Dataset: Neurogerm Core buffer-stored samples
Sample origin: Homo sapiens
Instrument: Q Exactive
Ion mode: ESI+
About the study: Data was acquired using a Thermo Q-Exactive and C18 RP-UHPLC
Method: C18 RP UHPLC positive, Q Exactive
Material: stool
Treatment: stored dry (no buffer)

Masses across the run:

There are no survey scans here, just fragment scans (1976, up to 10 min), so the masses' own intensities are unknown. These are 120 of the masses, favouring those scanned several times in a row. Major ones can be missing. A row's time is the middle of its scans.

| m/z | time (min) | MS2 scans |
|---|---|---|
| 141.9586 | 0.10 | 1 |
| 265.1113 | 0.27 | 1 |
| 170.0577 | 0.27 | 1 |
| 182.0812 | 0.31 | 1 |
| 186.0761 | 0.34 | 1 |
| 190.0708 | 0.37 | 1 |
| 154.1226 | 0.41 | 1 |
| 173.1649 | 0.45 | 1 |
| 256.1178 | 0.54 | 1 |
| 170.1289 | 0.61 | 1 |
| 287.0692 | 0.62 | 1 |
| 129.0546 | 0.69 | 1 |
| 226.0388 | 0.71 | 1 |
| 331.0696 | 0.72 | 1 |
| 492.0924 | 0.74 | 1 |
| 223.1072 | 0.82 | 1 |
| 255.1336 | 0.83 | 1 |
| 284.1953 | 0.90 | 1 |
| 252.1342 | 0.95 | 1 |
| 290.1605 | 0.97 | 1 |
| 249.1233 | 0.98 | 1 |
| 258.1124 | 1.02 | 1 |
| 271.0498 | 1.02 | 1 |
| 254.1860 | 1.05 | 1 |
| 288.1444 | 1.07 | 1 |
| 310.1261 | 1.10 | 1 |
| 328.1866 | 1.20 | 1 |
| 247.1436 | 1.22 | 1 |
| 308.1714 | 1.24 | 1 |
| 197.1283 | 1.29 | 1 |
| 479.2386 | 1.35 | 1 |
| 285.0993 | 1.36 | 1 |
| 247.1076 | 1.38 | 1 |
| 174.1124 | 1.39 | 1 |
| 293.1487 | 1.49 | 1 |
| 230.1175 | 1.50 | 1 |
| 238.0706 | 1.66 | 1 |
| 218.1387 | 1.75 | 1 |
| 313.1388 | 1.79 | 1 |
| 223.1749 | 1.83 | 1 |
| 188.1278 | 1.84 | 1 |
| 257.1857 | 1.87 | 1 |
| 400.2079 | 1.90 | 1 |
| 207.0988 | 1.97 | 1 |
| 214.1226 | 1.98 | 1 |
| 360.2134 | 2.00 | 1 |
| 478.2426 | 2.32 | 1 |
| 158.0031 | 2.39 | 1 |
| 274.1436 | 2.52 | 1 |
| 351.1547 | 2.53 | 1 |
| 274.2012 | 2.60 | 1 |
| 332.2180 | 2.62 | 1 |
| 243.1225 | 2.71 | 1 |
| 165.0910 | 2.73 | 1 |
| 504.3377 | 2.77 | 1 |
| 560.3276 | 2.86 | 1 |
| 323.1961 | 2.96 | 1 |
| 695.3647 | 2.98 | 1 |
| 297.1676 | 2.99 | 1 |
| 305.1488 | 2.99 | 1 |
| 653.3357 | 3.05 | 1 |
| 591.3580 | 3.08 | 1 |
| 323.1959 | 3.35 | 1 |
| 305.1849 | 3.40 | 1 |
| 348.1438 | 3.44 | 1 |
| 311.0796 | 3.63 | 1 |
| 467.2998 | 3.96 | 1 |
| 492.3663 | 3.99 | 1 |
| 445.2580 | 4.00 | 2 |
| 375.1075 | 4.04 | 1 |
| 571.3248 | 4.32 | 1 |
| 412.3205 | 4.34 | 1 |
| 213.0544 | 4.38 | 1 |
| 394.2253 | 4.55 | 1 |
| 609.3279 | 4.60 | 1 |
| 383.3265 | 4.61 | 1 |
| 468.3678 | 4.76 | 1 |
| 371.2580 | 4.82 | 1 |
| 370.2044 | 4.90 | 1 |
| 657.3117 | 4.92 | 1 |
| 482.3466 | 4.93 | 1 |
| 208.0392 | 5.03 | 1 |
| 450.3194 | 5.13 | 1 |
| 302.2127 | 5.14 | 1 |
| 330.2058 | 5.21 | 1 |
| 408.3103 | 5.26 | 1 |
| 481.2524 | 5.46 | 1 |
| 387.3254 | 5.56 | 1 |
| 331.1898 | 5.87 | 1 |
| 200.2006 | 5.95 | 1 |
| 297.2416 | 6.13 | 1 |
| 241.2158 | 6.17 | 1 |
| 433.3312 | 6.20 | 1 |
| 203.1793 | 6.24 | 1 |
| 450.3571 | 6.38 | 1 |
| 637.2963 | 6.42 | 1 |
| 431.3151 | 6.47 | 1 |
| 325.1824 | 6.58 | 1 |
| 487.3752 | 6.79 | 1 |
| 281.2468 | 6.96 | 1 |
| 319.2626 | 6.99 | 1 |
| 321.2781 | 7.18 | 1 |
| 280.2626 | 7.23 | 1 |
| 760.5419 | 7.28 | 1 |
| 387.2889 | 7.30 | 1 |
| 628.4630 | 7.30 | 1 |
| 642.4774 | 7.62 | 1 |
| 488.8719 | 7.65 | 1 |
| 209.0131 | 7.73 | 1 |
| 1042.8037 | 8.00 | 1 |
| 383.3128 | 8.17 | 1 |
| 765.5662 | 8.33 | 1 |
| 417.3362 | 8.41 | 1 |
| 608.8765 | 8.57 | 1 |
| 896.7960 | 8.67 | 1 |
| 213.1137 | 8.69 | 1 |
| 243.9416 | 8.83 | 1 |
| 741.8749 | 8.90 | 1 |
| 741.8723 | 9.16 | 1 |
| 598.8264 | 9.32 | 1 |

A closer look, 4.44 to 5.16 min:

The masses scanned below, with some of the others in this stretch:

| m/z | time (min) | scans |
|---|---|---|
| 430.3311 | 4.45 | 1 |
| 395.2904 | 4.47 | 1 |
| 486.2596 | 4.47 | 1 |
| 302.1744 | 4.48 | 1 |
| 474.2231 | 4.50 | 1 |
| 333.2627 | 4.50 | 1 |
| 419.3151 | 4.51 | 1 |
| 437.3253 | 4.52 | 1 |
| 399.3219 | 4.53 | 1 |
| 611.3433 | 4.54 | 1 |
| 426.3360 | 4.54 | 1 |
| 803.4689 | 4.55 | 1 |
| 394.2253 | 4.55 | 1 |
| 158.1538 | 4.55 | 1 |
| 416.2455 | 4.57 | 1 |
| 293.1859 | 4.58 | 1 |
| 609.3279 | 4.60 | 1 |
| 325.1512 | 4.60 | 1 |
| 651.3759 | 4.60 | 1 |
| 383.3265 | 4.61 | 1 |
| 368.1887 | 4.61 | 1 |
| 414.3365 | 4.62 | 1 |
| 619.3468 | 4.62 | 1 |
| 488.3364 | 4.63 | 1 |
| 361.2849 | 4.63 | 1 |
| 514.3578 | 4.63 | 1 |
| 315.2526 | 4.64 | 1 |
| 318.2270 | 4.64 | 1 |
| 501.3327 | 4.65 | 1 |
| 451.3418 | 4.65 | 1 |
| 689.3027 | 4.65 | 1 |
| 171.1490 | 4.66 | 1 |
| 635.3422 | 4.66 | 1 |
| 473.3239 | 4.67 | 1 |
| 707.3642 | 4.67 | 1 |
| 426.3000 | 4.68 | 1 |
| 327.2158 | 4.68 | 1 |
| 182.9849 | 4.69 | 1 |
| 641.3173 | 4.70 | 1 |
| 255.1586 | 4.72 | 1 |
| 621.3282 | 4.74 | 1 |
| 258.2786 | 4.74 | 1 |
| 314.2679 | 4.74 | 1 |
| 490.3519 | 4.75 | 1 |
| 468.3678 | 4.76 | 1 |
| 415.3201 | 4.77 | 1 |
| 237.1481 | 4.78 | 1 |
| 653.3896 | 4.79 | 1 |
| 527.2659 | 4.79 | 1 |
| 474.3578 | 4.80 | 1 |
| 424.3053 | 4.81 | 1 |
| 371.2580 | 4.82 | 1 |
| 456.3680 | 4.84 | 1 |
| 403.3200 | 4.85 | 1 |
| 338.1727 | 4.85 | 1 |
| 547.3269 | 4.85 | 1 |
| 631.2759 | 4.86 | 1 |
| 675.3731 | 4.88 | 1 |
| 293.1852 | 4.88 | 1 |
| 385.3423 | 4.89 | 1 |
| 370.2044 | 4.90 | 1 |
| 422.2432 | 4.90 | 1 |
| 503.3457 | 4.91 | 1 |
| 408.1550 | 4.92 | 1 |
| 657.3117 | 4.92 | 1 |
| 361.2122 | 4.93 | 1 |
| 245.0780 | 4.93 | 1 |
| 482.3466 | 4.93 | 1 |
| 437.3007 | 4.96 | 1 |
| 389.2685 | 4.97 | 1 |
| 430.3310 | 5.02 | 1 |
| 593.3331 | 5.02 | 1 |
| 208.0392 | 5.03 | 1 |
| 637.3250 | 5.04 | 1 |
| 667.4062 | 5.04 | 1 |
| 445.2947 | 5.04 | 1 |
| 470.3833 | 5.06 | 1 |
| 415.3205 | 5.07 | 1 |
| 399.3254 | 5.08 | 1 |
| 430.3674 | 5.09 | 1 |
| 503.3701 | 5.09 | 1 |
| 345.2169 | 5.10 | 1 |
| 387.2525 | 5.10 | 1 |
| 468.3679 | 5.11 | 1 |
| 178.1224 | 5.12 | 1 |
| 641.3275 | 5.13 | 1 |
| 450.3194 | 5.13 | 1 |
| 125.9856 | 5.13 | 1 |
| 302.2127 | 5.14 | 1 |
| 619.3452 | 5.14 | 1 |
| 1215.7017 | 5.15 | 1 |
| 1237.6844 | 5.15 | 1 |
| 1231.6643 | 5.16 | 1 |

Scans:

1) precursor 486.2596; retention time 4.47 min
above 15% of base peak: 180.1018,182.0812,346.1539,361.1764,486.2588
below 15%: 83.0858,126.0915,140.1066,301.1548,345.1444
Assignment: Tentative composition C26H36N3O6+.
Peaks: 83.0858 C6H11+; 126.0915 C7H12NO+; 140.1066 C8H14NO+; 180.1018 C10H14NO2+; 182.0812 C9H12NO3+; 301.1548 C17H21N2O3+ (C9H15NO3 lost); 345.1444 C18H21N2O5+ (C8H15NO lost); 346.1539 C18H22N2O5+•; 361.1764 C19H25N2O5+ (C7H11NO lost); 486.2588 precursor

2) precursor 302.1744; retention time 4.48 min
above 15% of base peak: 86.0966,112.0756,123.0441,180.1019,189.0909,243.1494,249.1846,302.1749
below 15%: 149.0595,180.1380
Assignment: Likely formula C18H23NO3 ([M+H]+, ion C18H24NO3+).
Structure candidates for C18H23NO3 [M+H]+, most likely first: O=C(C=CC=CCCc1ccc(O)c(O)c1)N1CCCCC1 (in silico) 0.19; not listed 0.81
Peaks: 86.0966 C5H12N+; 112.0756 C6H10NO+ (C12H14O2 lost); 123.0441 C7H7O2+ (C11H17NO lost); 149.0595 C9H9O2+ (C9H15NO lost); 180.1019 C10H14NO2+ (C8H10O lost); 180.1380 C11H18NO+ (C7H6O2 lost); 189.0909 C12H13O2+ (C6H11NO lost); 302.1749 precursor

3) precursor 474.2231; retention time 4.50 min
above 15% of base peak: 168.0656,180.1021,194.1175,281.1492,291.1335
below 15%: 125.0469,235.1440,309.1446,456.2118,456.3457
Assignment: Precursor loses H2O to 456.2118. Fragments with one fitting formula: 168.0656 C8H10NO3+. Tentative formulas, best first: C24H32N3O7+, score 0.42.

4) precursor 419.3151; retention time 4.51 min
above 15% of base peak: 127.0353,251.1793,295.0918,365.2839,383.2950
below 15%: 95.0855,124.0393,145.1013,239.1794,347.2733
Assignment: Tentative composition C26H43O4+. Much of the strong signal is not assigned to this ion.

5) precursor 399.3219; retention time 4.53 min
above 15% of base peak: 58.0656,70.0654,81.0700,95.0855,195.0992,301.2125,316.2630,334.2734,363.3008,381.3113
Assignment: Likely formula C22H42N2O4 ([M+H]+, ion C22H43N2O4+). A better scan would help confirm this.
Peaks: 58.0656 C3H8N+; 70.0654 C4H8N+; 81.0700 C6H9+; 95.0855 C7H11+; 301.2125 C15H29N2O4+ (C7H14 lost); 316.2630 C21H34NO+; 334.2734 C21H36NO2+; 363.3008 C22H39N2O2+ (2 H2O lost); 381.3113 C22H41N2O3+ (H2O lost)

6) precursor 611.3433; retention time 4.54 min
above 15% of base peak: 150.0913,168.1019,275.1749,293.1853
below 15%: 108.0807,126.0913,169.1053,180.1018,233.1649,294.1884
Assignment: Tentative composition C33H47N4O7+.
Peaks: 108.0807 C7H10N+; 126.0913 C7H12NO+; 150.0913 C9H12NO+; 168.1019 C9H14NO2+; 180.1018 C10H14NO2+; 275.1749 C16H23N2O2+; 293.1853 C16H25N2O3+

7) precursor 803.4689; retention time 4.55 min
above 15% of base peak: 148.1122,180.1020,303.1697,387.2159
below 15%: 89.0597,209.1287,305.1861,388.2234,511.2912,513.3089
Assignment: Fragments with one fitting formula: 148.1122 C10H14N+, 89.0597 C4H9O2+.

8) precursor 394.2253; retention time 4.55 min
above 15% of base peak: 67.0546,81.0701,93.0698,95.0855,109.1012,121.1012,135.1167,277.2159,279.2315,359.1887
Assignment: Likely formula C18H32O6S ([M+NH4]+, ion C18H36NO6S+). Class: Fatty Acyls.
Peaks: 67.0546 C5H7+; 81.0701 C6H9+; 93.0698 C7H9+; 95.0855 C7H11+; 109.1012 C8H13+; 121.1012 C9H13+; 135.1167 C10H15+; 359.1887 C18H31O5S+ (H2O + NH3 lost)

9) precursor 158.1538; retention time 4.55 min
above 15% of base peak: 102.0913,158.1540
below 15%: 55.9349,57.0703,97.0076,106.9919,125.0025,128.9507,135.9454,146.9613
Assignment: Likely formula C9H19NO ([M+H]+, ion C9H20NO+).
Structure candidates for C9H19NO [M+H]+, most likely first: 3-methyl-N-(2-methylpropyl)butanamide, CC(C)CNC(=O)CC(C)C 0.06; N-(2-methylpropyl)pentanamide, CCCCC(=O)NCC(C)C 0.06; N,N-dibutylformamide, CCCCN(C=O)CCCC 0.05; not listed 0.83
Peaks: 57.0703 C4H9+ (C5H11NO lost); 102.0913 C5H12NO+ (C4H8 lost); 158.1540 precursor

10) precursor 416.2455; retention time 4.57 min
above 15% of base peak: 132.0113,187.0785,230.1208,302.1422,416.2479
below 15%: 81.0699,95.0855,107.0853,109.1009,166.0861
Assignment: Tentative formulas, best first: C21H38NO5S+, score 0.87. If right, neutral C21H37NO5S, [M+H]+. If C21H38NO5S+: assigned product ions: 302.1422 C14H24NO4S+, 230.1208 C11H20NO2S+, 187.0785 C9H15O2S+, 166.0861 C9H12NO2+, 132.0113 C4H6NO2S+, 109.1009 C8H13+, 107.0853 C8H11+, 95.0855 C7H11+, 81.0699 C6H9+.

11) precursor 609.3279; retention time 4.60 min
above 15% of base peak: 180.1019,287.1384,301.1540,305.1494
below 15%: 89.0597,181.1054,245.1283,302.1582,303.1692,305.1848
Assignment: Tentative composition C33H45N4O7+. Class: Tetrapyrroles and derivatives.
Peaks: 180.1019 C10H14NO2+; 245.1283 C14H17N2O2+; 287.1384 C16H19N2O3+; 301.1540 C17H21N2O3+; 303.1692 C17H23N2O3+; 305.1494 C16H21N2O4+; 305.1848 C17H25N2O3+

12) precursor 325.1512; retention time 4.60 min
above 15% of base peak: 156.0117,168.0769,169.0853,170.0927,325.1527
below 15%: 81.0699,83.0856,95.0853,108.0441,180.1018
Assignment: Tentative composition C17H22N2NaO3+. This ion alone may not settle the call.

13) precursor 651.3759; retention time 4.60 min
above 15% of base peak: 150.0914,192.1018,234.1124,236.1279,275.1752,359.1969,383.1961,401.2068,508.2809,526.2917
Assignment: Fragments with one fitting formula: 150.0914 C9H12NO+. Tentative formulas, best first: C34H56N2O8P+, score 0.13.

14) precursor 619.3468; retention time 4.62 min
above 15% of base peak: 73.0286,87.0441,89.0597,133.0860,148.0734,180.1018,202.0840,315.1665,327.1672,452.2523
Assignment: [M+Na]+ of C33H48N4O6; best candidate, uncertain: Stercobilinogen, CCC1C(=O)NC(Cc2[nH]c(Cc3[nH]c(CC4NC(=O)C(C)C4CC)c(C)c3CCC(=O)O)c(CCC(=O)O)c2C)C1C.
Structure candidates for C33H48N4O6 [M+Na]+, most likely first: Stercobilinogen, CCC1C(=O)NC(Cc2[nH]c(Cc3[nH]c(CC4NC(=O)C(C)C4CC)c(C)c3CCC(=O)O)c(CCC(=O)O)c2C)C1C 0.66; not listed 0.34
Peaks: 73.0286 C3H5O2+; 87.0441 C4H7O2+; 148.0734 C7H11NNaO+; 180.1018 C10H14NO2+; 202.0840 C10H13NNaO2+

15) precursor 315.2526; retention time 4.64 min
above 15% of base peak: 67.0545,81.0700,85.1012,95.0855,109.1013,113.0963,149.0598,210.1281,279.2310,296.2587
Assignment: Ion formula C18H35O4+; adduct and structure open. This ion alone may not settle the call.
Peaks: 67.0545 C5H7+; 81.0700 C6H9+; 85.1012 C6H13+; 95.0855 C7H11+; 109.1013 C8H13+; 113.0963 C7H13O+; 279.2310 C18H31O2+ (2 H2O lost)

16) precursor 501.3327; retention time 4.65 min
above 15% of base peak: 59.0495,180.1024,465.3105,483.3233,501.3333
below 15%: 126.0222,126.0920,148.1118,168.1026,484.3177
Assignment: Tentative composition C29H45N2O5+.
Structure candidates for C29H44N2O5 [M+H]+, most likely first: Pseudotrienic acid B lactone, CCCCCCCC=CC=C(C)C1CC(=O)NCC(O)C(C)C(=O)NCCC=CC=CC=CC(=O)O1 0.15; not listed 0.85
Peaks: 59.0495 C3H7O+; 126.0920 C7H12NO+; 148.1118 C10H14N+; 168.1026 C9H14NO2+; 180.1024 C10H14NO2+; 465.3105 C29H41N2O3+ (2 H2O lost); 483.3233 C29H43N2O4+ (H2O lost); 501.3333 precursor

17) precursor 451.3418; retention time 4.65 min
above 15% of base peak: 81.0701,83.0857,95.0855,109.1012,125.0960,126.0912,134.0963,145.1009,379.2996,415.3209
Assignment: Precursor loses 2 H2O to 415.3209. Fragments with one fitting formula: 145.1009 C11H13+, 134.0963 C9H12N+, 109.1012 C8H13+, 95.0855 C7H11+, 83.0857 C6H11+, 81.0701 C6H9+. Tentative formulas, best first: C28H43N4O+, score 0.12.

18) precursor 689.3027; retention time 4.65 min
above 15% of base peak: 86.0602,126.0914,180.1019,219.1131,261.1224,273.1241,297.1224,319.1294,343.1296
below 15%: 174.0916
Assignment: Fragments with one fitting formula: 126.0914 C7H12NO+, 86.0602 C4H8NO+.

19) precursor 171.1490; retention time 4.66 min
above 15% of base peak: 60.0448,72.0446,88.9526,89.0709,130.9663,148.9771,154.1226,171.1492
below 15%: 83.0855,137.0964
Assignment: Likely 3-Cyclohexyl-1,1-dimethylurea, CN(C)C(=O)NC1CCCCC1 (C9H18N2O, [M+H]+).
Structure candidates for C9H18N2O [M+H]+, most likely first: 3-Cyclohexyl-1,1-dimethylurea, CN(C)C(=O)NC1CCCCC1 0.70; not listed 0.30
Peaks: 60.0448 C2H6NO+ (C7H13N lost); 72.0446 C3H6NO+ (C6H13N lost); 83.0855 C6H11+ (C3H8N2O lost); 89.0709 C3H9N2O+ (C6H10 lost); 154.1226 C9H16NO+ (NH3 lost); 171.1492 precursor

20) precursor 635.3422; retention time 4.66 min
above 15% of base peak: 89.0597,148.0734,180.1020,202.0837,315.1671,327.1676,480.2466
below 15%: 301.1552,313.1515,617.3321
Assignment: Tentative composition C33H48N4NaO7+.
Peaks: 148.0734 C7H11NNaO+; 180.1020 C10H14NO2+; 202.0837 C10H13NNaO2+; 480.2466 C25H35N3NaO5+ (C8H13NO2 lost); 617.3321 C33H46N4NaO6+ (H2O lost)

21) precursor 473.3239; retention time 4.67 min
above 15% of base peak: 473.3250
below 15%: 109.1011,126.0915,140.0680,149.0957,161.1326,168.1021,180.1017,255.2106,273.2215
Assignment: Fragments with one fitting formula: 161.1326 C12H17+, 126.0915 C7H12NO+, 109.1011 C8H13+.

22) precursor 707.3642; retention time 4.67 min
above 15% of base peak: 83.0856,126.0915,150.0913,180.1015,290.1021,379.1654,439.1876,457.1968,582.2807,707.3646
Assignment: Fragments with one fitting formula: 150.0913 C9H12NO+, 126.0915 C7H12NO+, 83.0856 C6H11+.

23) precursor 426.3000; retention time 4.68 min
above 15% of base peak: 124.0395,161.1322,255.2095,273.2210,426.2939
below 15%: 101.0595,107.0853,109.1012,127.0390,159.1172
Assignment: Tentative formulas, best first: C27H40NO3+, score 0.88. If right, neutral C27H39NO3, [M+H]+. If C27H40NO3+: fragments: 273.2210 C19H29O+, 255.2095 C19H27+, 161.1322 C12H17+, 159.1172 C12H15+, 127.0390 C6H7O3+, 124.0395 C6H6NO2+, 109.1012 C8H13+, 107.0853 C8H11+, 101.0595 C5H9O2+.

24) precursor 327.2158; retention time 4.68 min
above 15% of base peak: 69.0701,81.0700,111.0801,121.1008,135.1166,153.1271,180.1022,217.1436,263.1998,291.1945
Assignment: Tentative composition C18H31O5+.
Peaks: 69.0701 C5H9+; 81.0700 C6H9+; 111.0801 C7H11O+; 121.1008 C9H13+; 135.1166 C10H15+ (C8H16O5 lost); 153.1271 C10H17O+ (C8H14O4 lost); 217.1436 C11H21O4+ (C7H10O lost); 263.1998 C17H27O2+ (CH2O2 + H2O lost); 291.1945 C18H27O3+ (2 H2O lost)

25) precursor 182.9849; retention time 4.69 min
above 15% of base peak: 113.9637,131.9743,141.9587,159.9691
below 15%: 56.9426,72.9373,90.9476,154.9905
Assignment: Reads as inorganic or metal-containing ion.

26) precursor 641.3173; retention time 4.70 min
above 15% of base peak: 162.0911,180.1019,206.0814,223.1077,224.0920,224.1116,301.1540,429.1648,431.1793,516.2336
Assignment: Not annotated.

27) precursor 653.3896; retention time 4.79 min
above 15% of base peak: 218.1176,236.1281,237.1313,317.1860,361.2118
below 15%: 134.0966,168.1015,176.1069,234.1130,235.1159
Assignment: Fragments with one fitting formula: 134.0966 C9H12N+.

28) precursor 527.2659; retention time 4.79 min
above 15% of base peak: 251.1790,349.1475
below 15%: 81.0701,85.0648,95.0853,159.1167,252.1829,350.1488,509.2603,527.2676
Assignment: Fragments with one fitting formula: 95.0853 C7H11+, 85.0648 C5H9O+.

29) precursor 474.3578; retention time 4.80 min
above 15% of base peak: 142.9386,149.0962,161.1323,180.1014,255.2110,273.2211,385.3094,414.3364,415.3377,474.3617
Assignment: Precursor loses C2H4O2 to 414.3364. Fragments with one fitting formula: 161.1323 C12H17+, 149.0962 C10H13O+.

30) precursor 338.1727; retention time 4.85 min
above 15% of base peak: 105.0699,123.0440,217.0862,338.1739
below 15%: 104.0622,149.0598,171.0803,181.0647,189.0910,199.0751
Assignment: [M+Na]+ of C19H25NO3; best candidate, uncertain: Mitiglinide, O=C(O)C(CC(=O)N1CC2CCCCC2C1)Cc1ccccc1.
Structure candidates for C19H25NO3 [M+Na]+, most likely first: Mitiglinide, O=C(O)C(CC(=O)N1CC2CCCCC2C1)Cc1ccccc1 0.58; not listed 0.42
Peaks: 105.0699 C8H9+; 123.0440 C7H7O2+; 149.0598 C9H9O2+ (C10H16NNaO lost); 171.0803 C12H11O+ (C7H14NNaO2 lost); 181.0647 C13H9O+; 189.0910 C12H13O2+ (C7H12NNaO lost); 199.0751 C13H11O2+ (C6H14NNaO lost); 217.0862 C13H13O3+ (C6H12NNa lost); 338.1739 precursor

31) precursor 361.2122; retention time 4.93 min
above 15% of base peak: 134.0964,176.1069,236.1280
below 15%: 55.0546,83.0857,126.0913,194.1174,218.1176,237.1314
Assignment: Tentative formulas, best first: C20H29N2O4+, score 0.69. If right, neutral C20H28N2O4, [M+H]+. If C20H29N2O4+: assigned product ions: 236.1280 C13H18NO3+, 218.1176 C13H16NO2+, 194.1174 C11H16NO2+, 176.1069 C11H14NO+, 134.0964 C9H12N+, 126.0913 C7H12NO+, 83.0857 C6H11+.

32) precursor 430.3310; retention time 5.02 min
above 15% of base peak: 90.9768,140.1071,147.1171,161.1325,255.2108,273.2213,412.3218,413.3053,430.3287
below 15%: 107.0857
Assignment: Ion formula C27H44NO3+; adduct and structure open. Class: Steroids and steroid derivatives.
Peaks: 107.0857 C8H11+; 140.1071 C8H14NO+; 147.1171 C11H15+; 161.1325 C12H17+; 255.2108 C19H27+ (C8H17NO3 lost); 273.2213 C19H29O+ (C8H15NO2 lost); 412.3218 C27H42NO2+ (H2O lost); 413.3053 C27H41O3+ (NH3 lost); 430.3287 precursor

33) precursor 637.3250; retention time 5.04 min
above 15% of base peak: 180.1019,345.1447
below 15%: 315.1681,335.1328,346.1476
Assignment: Tentative composition C34H45N4O8+.
Peaks: 180.1019 C10H14NO2+; 345.1447 C18H21N2O5+

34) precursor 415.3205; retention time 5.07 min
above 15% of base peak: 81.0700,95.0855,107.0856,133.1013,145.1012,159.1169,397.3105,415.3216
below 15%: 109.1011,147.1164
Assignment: Ion formula C27H43O3+; adduct and structure open.
Peaks: 81.0700 C6H9+; 95.0855 C7H11+; 107.0856 C8H11+; 109.1011 C8H13+; 133.1013 C10H13+; 145.1012 C11H13+; 147.1164 C11H15+; 159.1169 C12H15+; 397.3105 C27H41O2+ (H2O lost); 415.3216 precursor

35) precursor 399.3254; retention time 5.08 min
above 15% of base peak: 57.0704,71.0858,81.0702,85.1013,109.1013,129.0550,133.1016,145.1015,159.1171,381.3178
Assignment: Ion formula C27H43O2+; adduct and structure open. May be an in-source fragment.
Peaks: 57.0704 C4H9+; 71.0858 C5H11+; 81.0702 C6H9+; 85.1013 C6H13+; 109.1013 C8H13+; 133.1016 C10H13+; 145.1015 C11H13+; 159.1171 C12H15+

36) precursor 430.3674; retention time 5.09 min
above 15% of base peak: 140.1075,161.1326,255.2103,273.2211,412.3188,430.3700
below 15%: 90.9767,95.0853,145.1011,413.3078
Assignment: Tentative composition C28H48NO2+.
Peaks: 95.0853 C7H11+; 140.1075 C8H14NO+; 145.1011 C11H13+; 161.1326 C12H17+; 255.2103 C19H27+ (C9H21NO2 lost); 273.2211 C19H29O+ (C9H19NO lost); 430.3700 precursor

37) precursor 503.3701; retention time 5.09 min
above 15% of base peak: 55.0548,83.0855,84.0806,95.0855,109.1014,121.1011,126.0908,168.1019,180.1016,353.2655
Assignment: Fragments with one fitting formula: 121.1011 C9H13+, 109.1014 C8H13+, 95.0855 C7H11+, 84.0806 C5H10N+, 83.0855 C6H11+, 55.0548 C4H7+.

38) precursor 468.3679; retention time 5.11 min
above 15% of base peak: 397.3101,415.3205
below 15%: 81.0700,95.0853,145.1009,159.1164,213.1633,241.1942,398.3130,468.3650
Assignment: C27H46O5, seen as [M+NH4]+. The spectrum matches trihydroxycholestanoic acid, CC(CCCC(C)C1CCC2C3C(O)CC4CC(O)CCC4(C)C3CC(O)C12C)C(=O)O (MSI level 2). No standard was run, so an isomer is possible.
Peaks: 81.0700 C6H9+; 95.0853 C7H11+; 145.1009 C11H13+; 159.1164 C12H15+; 213.1633 C16H21+; 241.1942 C18H25+; 397.3101 C27H41O2+; 415.3205 C27H43O3+ (2 H2O + NH3 lost); 468.3650 precursor

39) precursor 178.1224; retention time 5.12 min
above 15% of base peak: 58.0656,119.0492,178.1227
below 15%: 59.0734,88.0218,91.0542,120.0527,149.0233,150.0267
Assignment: Ion formula C11H16NO+; adduct and structure open.
Structure candidates for C11H16NO [M]+, most likely first: (3-formylphenyl)methyl-trimethylazanium, C[N+](C)(C)Cc1cccc(C=O)c1 0.34; (2-formylphenyl)methyl-trimethylazanium, C[N+](C)(C)Cc1ccccc1C=O 0.27; trimethyl(phenacyl)azanium, C[N+](C)(C)CC(=O)c1ccccc1 0.16; (4-formylphenyl)methyl-trimethylazanium, C[N+](C)(C)Cc1ccc(C=O)cc1 0.04; not listed 0.19
Peaks: 58.0656 C3H8N+ (C8H8O lost); 91.0542 C7H7+ (C4H9NO lost); 119.0492 C8H7O+ (C3H9N lost); 178.1227 precursor

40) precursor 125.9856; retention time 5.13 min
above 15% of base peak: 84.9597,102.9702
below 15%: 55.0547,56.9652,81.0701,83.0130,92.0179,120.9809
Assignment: Reads as calcium adduct ion (CaC3H4NO2+).

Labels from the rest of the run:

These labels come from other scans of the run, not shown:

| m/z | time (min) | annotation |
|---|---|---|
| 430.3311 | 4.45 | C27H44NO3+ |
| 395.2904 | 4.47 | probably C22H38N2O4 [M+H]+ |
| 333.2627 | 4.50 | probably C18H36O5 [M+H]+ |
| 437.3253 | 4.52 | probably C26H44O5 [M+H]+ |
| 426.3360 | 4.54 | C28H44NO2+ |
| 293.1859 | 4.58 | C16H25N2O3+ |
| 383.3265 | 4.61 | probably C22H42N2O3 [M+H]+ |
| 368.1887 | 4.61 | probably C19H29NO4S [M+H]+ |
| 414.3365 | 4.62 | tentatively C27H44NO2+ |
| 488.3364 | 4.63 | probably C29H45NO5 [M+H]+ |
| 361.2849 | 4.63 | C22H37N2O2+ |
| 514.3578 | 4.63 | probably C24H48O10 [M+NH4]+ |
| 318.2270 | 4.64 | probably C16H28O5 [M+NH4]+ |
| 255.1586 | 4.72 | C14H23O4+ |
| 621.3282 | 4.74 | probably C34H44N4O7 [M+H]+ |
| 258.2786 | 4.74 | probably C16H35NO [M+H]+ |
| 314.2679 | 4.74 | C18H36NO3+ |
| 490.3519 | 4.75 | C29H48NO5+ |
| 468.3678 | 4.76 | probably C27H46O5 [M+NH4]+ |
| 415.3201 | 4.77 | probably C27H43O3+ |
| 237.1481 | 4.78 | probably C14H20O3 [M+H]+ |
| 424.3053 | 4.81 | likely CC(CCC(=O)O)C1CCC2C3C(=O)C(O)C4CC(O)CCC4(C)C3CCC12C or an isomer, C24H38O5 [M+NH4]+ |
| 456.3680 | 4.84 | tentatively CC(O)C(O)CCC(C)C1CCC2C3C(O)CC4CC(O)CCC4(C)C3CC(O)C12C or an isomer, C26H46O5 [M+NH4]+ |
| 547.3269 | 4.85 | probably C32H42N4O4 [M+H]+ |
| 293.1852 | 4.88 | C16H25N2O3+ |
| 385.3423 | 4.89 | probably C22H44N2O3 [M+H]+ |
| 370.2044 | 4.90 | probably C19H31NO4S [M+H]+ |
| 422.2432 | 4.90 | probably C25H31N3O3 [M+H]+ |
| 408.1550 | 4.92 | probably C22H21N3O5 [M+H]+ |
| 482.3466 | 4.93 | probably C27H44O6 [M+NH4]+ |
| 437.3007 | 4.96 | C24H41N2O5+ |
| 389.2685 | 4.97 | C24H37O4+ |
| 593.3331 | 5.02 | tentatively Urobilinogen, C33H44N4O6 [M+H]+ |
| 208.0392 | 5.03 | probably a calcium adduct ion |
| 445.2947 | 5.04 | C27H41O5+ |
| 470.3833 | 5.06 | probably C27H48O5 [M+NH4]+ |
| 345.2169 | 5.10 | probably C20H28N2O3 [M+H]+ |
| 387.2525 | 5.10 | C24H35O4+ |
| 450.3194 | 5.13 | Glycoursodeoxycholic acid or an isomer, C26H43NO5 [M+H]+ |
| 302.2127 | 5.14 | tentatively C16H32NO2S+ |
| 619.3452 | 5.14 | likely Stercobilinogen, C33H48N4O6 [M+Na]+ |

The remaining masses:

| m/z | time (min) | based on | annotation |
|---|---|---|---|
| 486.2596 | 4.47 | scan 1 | tentatively C26H36N3O6+ |
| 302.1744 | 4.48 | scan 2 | probably C18H23NO3 [M+H]+ |
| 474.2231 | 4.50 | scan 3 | not assigned |
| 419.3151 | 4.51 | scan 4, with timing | probably [M+H-H2O]+ of the molecule that gives 437.3253 (C26H44O5) |
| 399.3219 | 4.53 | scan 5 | probably C22H42N2O4 [M+H]+ |
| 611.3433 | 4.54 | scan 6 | tentatively C33H47N4O7+ |
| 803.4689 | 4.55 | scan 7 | not assigned |
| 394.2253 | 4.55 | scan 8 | probably C18H32O6S [M+NH4]+ |
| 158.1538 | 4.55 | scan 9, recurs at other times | probably C9H19NO [M+H]+ (perhaps background, or a peak's tail) |
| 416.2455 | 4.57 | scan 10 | not assigned |
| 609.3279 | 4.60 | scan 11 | tentatively C33H45N4O7+ |
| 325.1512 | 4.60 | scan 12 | tentatively C17H22N2NaO3+ |
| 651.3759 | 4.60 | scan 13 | not assigned |
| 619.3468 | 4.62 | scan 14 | tentatively Stercobilinogen, C33H48N4O6 [M+Na]+ |
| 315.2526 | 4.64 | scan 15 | probably C18H35O4+ |
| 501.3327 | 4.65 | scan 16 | tentatively C29H45N2O5+ |
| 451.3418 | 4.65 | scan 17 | not assigned |
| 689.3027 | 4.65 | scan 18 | not assigned |
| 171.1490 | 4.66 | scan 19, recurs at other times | likely 3-Cyclohexyl-1,1-dimethylurea, C9H18N2O [M+H]+ (perhaps background, or a peak's tail) |
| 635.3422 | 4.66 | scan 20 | tentatively C33H48N4NaO7+ |
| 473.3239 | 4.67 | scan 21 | not assigned |
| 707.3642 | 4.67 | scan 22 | not assigned |
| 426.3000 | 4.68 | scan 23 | not assigned |
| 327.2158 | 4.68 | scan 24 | tentatively C18H31O5+ |
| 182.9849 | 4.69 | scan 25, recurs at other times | probably an inorganic or metal-containing ion (perhaps background, or a peak's tail) |
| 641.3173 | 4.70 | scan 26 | not assigned |
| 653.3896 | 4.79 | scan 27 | not assigned |
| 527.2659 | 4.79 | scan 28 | not assigned |
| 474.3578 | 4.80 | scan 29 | not assigned |
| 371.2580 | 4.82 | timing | probably [M+H-2H2O]+ of the molecule that gives 424.3053 (C24H38O5) |
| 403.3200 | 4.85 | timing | probably [M+H-2H2O]+ of the molecule that gives 456.3680 (C26H46O5) |
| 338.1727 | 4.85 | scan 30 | tentatively Mitiglinide, C19H25NO3 [M+Na]+ |
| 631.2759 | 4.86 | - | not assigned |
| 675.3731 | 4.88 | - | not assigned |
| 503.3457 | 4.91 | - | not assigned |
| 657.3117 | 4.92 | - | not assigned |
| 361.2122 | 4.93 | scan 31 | not assigned |
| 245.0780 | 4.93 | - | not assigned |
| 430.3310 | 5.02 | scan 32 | C27H44NO3+ |
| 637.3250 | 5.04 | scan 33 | tentatively C34H45N4O8+ |
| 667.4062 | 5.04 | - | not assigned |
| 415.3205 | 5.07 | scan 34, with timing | probably [M+H-2H2O]+ of the molecule that gives 468.3679 (putatively trihydroxycholestanoic acid) |
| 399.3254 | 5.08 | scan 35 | C27H43O2+ |
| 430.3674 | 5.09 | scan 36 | tentatively C28H48NO2+ |
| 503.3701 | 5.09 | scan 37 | not assigned |
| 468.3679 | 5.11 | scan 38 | putatively trihydroxycholestanoic acid, C27H46O5 [M+NH4]+ |
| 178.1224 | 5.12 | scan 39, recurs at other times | C11H16NO+ (perhaps background, or a peak's tail) |
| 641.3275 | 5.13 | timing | probably [M+2Na-H]+ of the molecule that gives 619.3452 (likely Stercobilinogen) |
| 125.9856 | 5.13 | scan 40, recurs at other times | probably a calcium adduct ion (perhaps background, or a peak's tail) |
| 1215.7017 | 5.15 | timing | probably [2M+Na]+ of the molecule that gives 619.3452 (likely Stercobilinogen) |
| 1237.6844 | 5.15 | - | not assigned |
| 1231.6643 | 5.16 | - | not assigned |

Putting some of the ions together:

- At 4.52 min, 2 masses probably come from one molecule, C26H44O5: 437.3253 [M+H]+ and 419.3151 [M+H-H2O]+.
- At 4.81 min, 2 masses probably come from one molecule, likely CC(CCC(=O)O)C1CCC2C3C(=O)C(O)C4CC(O)CCC4(C)C3CCC12C or an isomer (C24H38O5): 424.3053 [M+NH4]+ and 371.2580 [M+H-2H2O]+.
- At 4.84 min, 2 masses probably come from one molecule, tentatively CC(O)C(O)CCC(C)C1CCC2C3C(O)CC4CC(O)CCC4(C)C3CC(O)C12C or an isomer (C26H46O5): 456.3680 [M+NH4]+ and 403.3200 [M+H-2H2O]+.
- At 5.11 min, 2 masses probably come from one molecule, putatively trihydroxycholestanoic acid (C27H46O5): 468.3679 [M+NH4]+ and 415.3205 [M+H-2H2O]+.
- At 5.14 min, 3 masses probably come from one molecule, likely Stercobilinogen (C33H48N4O6): 619.3452 [M+Na]+, 641.3275 [M+2Na-H]+ and 1215.7017 [2M+Na]+.